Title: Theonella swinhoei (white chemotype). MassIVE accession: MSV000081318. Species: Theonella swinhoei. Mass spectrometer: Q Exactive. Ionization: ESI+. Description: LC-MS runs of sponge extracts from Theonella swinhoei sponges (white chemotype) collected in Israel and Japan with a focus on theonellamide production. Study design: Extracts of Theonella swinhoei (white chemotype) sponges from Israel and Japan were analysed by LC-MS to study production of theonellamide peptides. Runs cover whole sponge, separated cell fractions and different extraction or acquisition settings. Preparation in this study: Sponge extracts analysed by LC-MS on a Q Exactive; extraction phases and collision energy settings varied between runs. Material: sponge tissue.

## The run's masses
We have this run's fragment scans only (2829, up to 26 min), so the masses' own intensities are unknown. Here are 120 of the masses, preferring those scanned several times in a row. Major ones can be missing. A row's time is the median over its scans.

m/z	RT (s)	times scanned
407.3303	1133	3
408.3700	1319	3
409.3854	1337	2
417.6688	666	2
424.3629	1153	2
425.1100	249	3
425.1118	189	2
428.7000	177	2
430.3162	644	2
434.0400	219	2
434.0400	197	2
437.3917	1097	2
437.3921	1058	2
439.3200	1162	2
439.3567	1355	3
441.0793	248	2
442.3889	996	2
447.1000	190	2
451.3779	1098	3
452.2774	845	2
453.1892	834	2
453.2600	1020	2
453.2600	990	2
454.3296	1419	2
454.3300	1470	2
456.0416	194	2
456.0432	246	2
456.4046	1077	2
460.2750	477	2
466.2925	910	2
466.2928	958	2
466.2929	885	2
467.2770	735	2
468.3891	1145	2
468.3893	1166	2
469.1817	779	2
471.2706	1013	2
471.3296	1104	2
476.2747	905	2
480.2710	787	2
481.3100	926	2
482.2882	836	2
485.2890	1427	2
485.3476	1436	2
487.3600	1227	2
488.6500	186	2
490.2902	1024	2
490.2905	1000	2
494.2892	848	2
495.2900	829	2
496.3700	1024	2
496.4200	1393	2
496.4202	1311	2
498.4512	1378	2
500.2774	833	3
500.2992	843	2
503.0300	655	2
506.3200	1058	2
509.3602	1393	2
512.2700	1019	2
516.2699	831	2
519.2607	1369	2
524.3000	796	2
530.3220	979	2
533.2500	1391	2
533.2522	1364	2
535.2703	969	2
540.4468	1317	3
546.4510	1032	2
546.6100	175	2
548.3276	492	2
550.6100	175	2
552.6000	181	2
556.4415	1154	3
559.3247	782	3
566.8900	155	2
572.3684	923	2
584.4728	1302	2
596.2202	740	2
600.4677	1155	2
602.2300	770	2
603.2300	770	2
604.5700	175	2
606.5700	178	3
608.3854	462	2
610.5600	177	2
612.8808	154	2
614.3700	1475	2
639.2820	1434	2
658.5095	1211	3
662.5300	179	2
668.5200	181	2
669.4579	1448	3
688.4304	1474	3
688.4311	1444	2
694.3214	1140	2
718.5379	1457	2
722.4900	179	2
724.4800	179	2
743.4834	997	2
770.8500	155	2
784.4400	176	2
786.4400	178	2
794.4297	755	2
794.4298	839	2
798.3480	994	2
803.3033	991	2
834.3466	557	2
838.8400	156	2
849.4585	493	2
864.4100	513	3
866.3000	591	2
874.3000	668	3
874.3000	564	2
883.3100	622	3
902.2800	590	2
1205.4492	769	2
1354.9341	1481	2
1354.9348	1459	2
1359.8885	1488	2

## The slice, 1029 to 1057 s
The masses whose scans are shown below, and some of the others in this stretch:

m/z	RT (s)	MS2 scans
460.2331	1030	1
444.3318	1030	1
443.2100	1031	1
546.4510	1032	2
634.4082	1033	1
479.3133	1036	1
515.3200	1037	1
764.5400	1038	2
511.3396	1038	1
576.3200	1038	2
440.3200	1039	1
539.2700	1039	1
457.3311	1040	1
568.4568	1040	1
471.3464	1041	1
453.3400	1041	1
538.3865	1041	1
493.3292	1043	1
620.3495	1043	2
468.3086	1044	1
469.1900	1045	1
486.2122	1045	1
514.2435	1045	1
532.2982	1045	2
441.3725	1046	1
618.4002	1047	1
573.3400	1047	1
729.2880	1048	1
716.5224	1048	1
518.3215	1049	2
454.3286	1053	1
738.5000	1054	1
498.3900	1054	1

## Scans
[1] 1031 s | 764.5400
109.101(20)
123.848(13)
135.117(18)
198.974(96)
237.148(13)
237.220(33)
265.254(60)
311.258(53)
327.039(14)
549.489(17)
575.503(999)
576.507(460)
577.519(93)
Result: Level 3: PG 34:2 | C40H75O10P | [M+NH4]+.
Peak assignments:
  m/z 577.519 C37H69O4+
  m/z 575.503 C37H67O4+
  m/z 265.254 C18H33O+

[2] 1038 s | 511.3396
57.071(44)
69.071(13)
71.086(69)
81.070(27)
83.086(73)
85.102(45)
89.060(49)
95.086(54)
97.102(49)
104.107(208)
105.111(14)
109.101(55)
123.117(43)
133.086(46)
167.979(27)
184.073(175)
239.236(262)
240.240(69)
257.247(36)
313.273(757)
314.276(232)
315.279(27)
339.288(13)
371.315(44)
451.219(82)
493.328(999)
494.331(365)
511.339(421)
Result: Small ions: 109.101 C8H13+, 104.107 C5H14NO+, 95.086 C7H11+, 83.086 C6H11+, 71.086 C5H11+. Commonly read as 104.107 (choline), though other structures fit. No formula scored well. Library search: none.

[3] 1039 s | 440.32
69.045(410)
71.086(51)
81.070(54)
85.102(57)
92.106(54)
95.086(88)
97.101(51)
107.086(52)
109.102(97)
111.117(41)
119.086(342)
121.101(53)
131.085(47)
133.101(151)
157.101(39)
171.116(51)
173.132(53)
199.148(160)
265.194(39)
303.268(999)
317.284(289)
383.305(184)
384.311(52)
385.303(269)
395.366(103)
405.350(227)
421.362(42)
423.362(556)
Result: Small ions: 121.101 C9H13+, 119.086 C9H11+, 109.102 C8H13+, 107.086 C8H11+, 97.101 C7H13+, 95.086 C7H11+, 85.102 C6H13+, 81.070 C6H9+, 71.086 C5H11+, 69.045 C3H5N2+. No formula scored well. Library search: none.

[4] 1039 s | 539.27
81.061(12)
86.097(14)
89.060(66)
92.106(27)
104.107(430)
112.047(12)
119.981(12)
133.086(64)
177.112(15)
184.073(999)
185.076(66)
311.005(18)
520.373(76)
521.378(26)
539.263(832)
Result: Small ions: 104.107 C5H14NO+, 89.060 C4H9O2+. Commonly read as 104.107 (choline), though other structures fit. No formula scored well. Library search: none.

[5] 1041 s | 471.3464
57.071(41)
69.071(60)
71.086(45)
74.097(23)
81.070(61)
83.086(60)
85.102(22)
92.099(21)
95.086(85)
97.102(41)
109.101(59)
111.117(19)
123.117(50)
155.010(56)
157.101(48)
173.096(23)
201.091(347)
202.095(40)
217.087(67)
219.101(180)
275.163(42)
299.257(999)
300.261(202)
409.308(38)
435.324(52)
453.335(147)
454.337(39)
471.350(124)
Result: Small ions: 123.117 C9H15+, 109.101 C8H13+, 95.086 C7H11+, 83.086 C6H11+, 81.070 C6H9+, 69.071 C5H9+. No formula scored well. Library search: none.

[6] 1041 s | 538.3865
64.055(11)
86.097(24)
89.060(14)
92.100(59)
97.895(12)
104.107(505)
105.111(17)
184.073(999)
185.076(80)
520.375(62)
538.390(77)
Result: Lipid: LPC 19:0 (C27H56NO7P, [M+H]+).
Peak assignments:
  m/z 538.390 C27H57NO7P+ precursor
  m/z 184.073 C5H15NO4P+
  m/z 104.107 C5H14NO+

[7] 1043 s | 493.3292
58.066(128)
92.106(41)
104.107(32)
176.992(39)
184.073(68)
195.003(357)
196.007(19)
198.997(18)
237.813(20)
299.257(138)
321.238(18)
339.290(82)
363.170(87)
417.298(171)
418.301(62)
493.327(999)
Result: Small ions: 104.107 C5H14NO+, 58.066 C3H8N+. No formula scored well. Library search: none.

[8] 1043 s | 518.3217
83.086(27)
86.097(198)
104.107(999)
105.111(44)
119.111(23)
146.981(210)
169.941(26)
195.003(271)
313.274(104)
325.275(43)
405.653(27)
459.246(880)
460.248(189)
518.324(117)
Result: Lipid LPC 16:0 (C24H50NO7P, [M+Na]+), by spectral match.
Peak assignments:
  m/z 518.324 C24H50NNaO7P+ precursor
  m/z 313.274 C19H37O3+
  m/z 146.981 C2H5NaO4P+
  m/z 104.107 C5H14NO+
  m/z 86.097 C5H12N+

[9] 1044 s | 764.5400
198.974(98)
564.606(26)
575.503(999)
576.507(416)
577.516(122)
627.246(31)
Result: [M+NH4]+ of PG 34:2, C40H75O10P (rule-based lipid annotation).

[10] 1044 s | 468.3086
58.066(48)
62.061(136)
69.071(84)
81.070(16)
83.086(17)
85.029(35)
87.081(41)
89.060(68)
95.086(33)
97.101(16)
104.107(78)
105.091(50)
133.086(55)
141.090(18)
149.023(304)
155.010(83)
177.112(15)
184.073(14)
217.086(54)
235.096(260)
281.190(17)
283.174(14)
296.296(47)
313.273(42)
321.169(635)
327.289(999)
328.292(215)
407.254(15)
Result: [M+H]+ of LPE 17:0, C22H46NO7P (rule-based lipid annotation). The spectrum gives chain length, not branching or attachment site.
Peak assignments:
  m/z 296.296 C19H38NO+
  m/z 217.086 C13H13O3+
  m/z 155.010 C3H8O5P+
  m/z 149.023 C8H5O3+
  m/z 133.086 C6H13O3+
  m/z 105.091 C5H13O2+
  m/z 89.060 C4H9O2+
  m/z 87.081 C5H11O+
  m/z 69.071 C5H9+
  m/z 62.061 C2H8NO+
  m/z 58.066 C3H8N+

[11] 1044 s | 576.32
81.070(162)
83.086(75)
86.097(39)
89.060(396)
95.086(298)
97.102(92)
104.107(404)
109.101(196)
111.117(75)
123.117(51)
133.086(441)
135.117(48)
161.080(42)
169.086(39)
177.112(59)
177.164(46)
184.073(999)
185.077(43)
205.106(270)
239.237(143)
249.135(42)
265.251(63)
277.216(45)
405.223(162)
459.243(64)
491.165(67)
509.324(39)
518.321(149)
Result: Small ions: 133.086 C6H13O3+, 123.117 C9H15+, 111.117 C8H15+, 109.101 C8H13+, 104.107 C5H14NO+, 97.102 C7H13+, 95.086 C7H11+, 89.060 C4H9O2+, 83.086 C6H11+, 81.070 C6H9+. Commonly read as 133.086 (polyethylene glycol unit), 104.107 (choline), 89.060 (polyethylene glycol unit), though other structures fit. No formula scored well. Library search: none.

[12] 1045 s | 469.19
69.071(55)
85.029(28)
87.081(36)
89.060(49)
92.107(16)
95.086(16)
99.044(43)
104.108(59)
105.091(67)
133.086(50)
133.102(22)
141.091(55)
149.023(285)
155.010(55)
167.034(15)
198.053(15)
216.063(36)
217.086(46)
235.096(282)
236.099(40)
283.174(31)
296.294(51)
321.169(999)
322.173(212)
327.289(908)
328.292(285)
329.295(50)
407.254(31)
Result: Small ions: 105.091 C5H13O2+, 104.108 C5H14NO+, 69.071 C5H9+. No formula scored well. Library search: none.

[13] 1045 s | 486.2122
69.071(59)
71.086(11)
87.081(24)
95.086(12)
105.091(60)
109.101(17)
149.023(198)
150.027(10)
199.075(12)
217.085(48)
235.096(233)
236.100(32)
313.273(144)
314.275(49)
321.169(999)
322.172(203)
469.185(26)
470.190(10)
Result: Small ions: 105.091 C5H13O2+, 69.071 C5H9+. No formula scored well. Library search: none.

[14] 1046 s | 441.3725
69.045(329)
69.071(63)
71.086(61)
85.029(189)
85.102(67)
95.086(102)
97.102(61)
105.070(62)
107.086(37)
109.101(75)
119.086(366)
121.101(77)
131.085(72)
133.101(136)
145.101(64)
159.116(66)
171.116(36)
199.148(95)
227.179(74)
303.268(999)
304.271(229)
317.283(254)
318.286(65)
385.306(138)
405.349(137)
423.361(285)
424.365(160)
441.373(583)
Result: Small ions: 133.101 C10H13+, 131.085 C10H11+, 121.101 C9H13+, 119.086 C9H11+, 109.101 C8H13+, 105.070 C8H9+, 97.102 C7H13+, 95.086 C7H11+, 85.102 C6H13+, 85.029 C4H5O2+, 71.086 C5H11+, 69.071 C5H9+, 69.045 C3H5N2+. No formula scored well. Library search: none.

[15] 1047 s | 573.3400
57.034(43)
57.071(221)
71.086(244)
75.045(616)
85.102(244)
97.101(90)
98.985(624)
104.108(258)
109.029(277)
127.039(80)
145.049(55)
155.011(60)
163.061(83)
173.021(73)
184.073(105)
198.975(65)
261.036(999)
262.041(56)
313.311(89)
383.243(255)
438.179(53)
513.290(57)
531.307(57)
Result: Small ions: 163.061 C6H11O5+, 127.039 C6H7O3+, 109.029 C6H5O2+, 104.108 C5H14NO+, 97.101 C7H13+, 85.102 C6H13+, 75.045 C3H7O2+. Commonly read as 104.108 (choline), though other structures fit. No formula scored well. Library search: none.

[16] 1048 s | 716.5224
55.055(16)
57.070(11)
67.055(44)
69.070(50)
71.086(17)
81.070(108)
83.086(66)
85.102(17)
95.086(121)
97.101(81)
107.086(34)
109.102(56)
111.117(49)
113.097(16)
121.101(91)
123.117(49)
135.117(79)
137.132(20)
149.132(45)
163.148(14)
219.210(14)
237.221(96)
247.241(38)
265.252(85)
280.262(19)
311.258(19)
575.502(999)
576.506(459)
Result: [M+H]+ of PE 34:2, C39H74NO8P (rule-based lipid annotation).
Peak assignments:
  m/z 237.221 C16H29O+
  m/z 149.132 C11H17+
  m/z 135.117 C10H15+
  m/z 123.117 C9H15+
  m/z 121.101 C9H13+
  m/z 111.117 C8H15+
  m/z 109.102 C8H13+
  m/z 97.101 C7H13+
  m/z 95.086 C7H11+
  m/z 83.086 C6H11+
  m/z 81.070 C6H9+
  m/z 69.070 C5H9+
  m/z 67.055 C5H7+

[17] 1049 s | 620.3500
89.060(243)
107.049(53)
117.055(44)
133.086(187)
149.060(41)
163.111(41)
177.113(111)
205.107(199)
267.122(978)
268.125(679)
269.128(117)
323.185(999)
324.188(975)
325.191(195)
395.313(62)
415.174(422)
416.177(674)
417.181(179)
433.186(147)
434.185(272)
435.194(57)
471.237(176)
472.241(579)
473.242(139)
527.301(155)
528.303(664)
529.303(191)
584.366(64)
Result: Small ions: 133.086 C6H13O3+, 107.049 C7H7O+, 89.060 C4H9O2+. Commonly read as 133.086 (polyethylene glycol unit), 89.060 (polyethylene glycol unit), though other structures fit. No formula scored well. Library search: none.

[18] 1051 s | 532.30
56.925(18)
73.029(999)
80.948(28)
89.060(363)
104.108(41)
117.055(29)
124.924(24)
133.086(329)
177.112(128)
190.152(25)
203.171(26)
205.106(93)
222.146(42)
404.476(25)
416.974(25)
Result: Small ions: 89.060 C4H9O2+, 73.029 C3H5O2+. Commonly read as 89.060 (polyethylene glycol unit), though other structures fit. No formula scored well. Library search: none.

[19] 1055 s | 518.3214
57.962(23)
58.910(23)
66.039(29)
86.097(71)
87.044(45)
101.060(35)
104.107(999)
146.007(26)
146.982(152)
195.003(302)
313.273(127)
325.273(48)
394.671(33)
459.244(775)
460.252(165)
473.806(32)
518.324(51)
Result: LPC 16:0, C24H50NO7P, [M+Na]+ (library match).
Peak assignments:
  m/z 518.324 C24H50NNaO7P+ precursor
  m/z 146.982 C2H5NaO4P+
  m/z 104.107 C5H14NO+
  m/z 86.097 C5H12N+

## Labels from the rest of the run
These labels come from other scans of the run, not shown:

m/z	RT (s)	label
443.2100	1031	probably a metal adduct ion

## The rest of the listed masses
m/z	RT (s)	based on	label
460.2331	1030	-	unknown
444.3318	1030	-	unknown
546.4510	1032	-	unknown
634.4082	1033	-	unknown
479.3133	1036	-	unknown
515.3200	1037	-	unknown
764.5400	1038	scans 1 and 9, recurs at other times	PG 34:2 or its isomer BMP, C40H75O10P [M+NH4]+ (perhaps background, or a peak's tail)
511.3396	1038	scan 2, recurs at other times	unknown (perhaps background, or a peak's tail)
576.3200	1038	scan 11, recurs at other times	unknown (perhaps background, or a peak's tail)
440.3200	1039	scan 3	unknown
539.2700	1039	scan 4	unknown
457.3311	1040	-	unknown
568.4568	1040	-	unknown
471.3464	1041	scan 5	unknown
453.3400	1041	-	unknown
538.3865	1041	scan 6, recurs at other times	LPC 19:0, C27H56NO7P [M+H]+ (perhaps background, or a peak's tail)
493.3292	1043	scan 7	unknown
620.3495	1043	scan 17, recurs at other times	unknown (perhaps background, or a peak's tail)
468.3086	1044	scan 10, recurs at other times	LPE 17:0, C22H46NO7P [M+H]+ (perhaps background, or a peak's tail)
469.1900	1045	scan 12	unknown
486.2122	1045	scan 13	unknown
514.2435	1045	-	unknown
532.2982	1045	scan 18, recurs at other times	unknown (perhaps background, or a peak's tail)
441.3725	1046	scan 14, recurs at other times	unknown (perhaps background, or a peak's tail)
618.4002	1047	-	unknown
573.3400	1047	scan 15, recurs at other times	unknown (perhaps background, or a peak's tail)
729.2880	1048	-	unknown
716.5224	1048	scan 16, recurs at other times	PE 34:2, C39H74NO8P [M+H]+ (perhaps background, or a peak's tail)
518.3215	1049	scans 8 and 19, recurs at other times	putatively LPC 16:0, C24H50NO7P [M+Na]+ (perhaps background, or a peak's tail)
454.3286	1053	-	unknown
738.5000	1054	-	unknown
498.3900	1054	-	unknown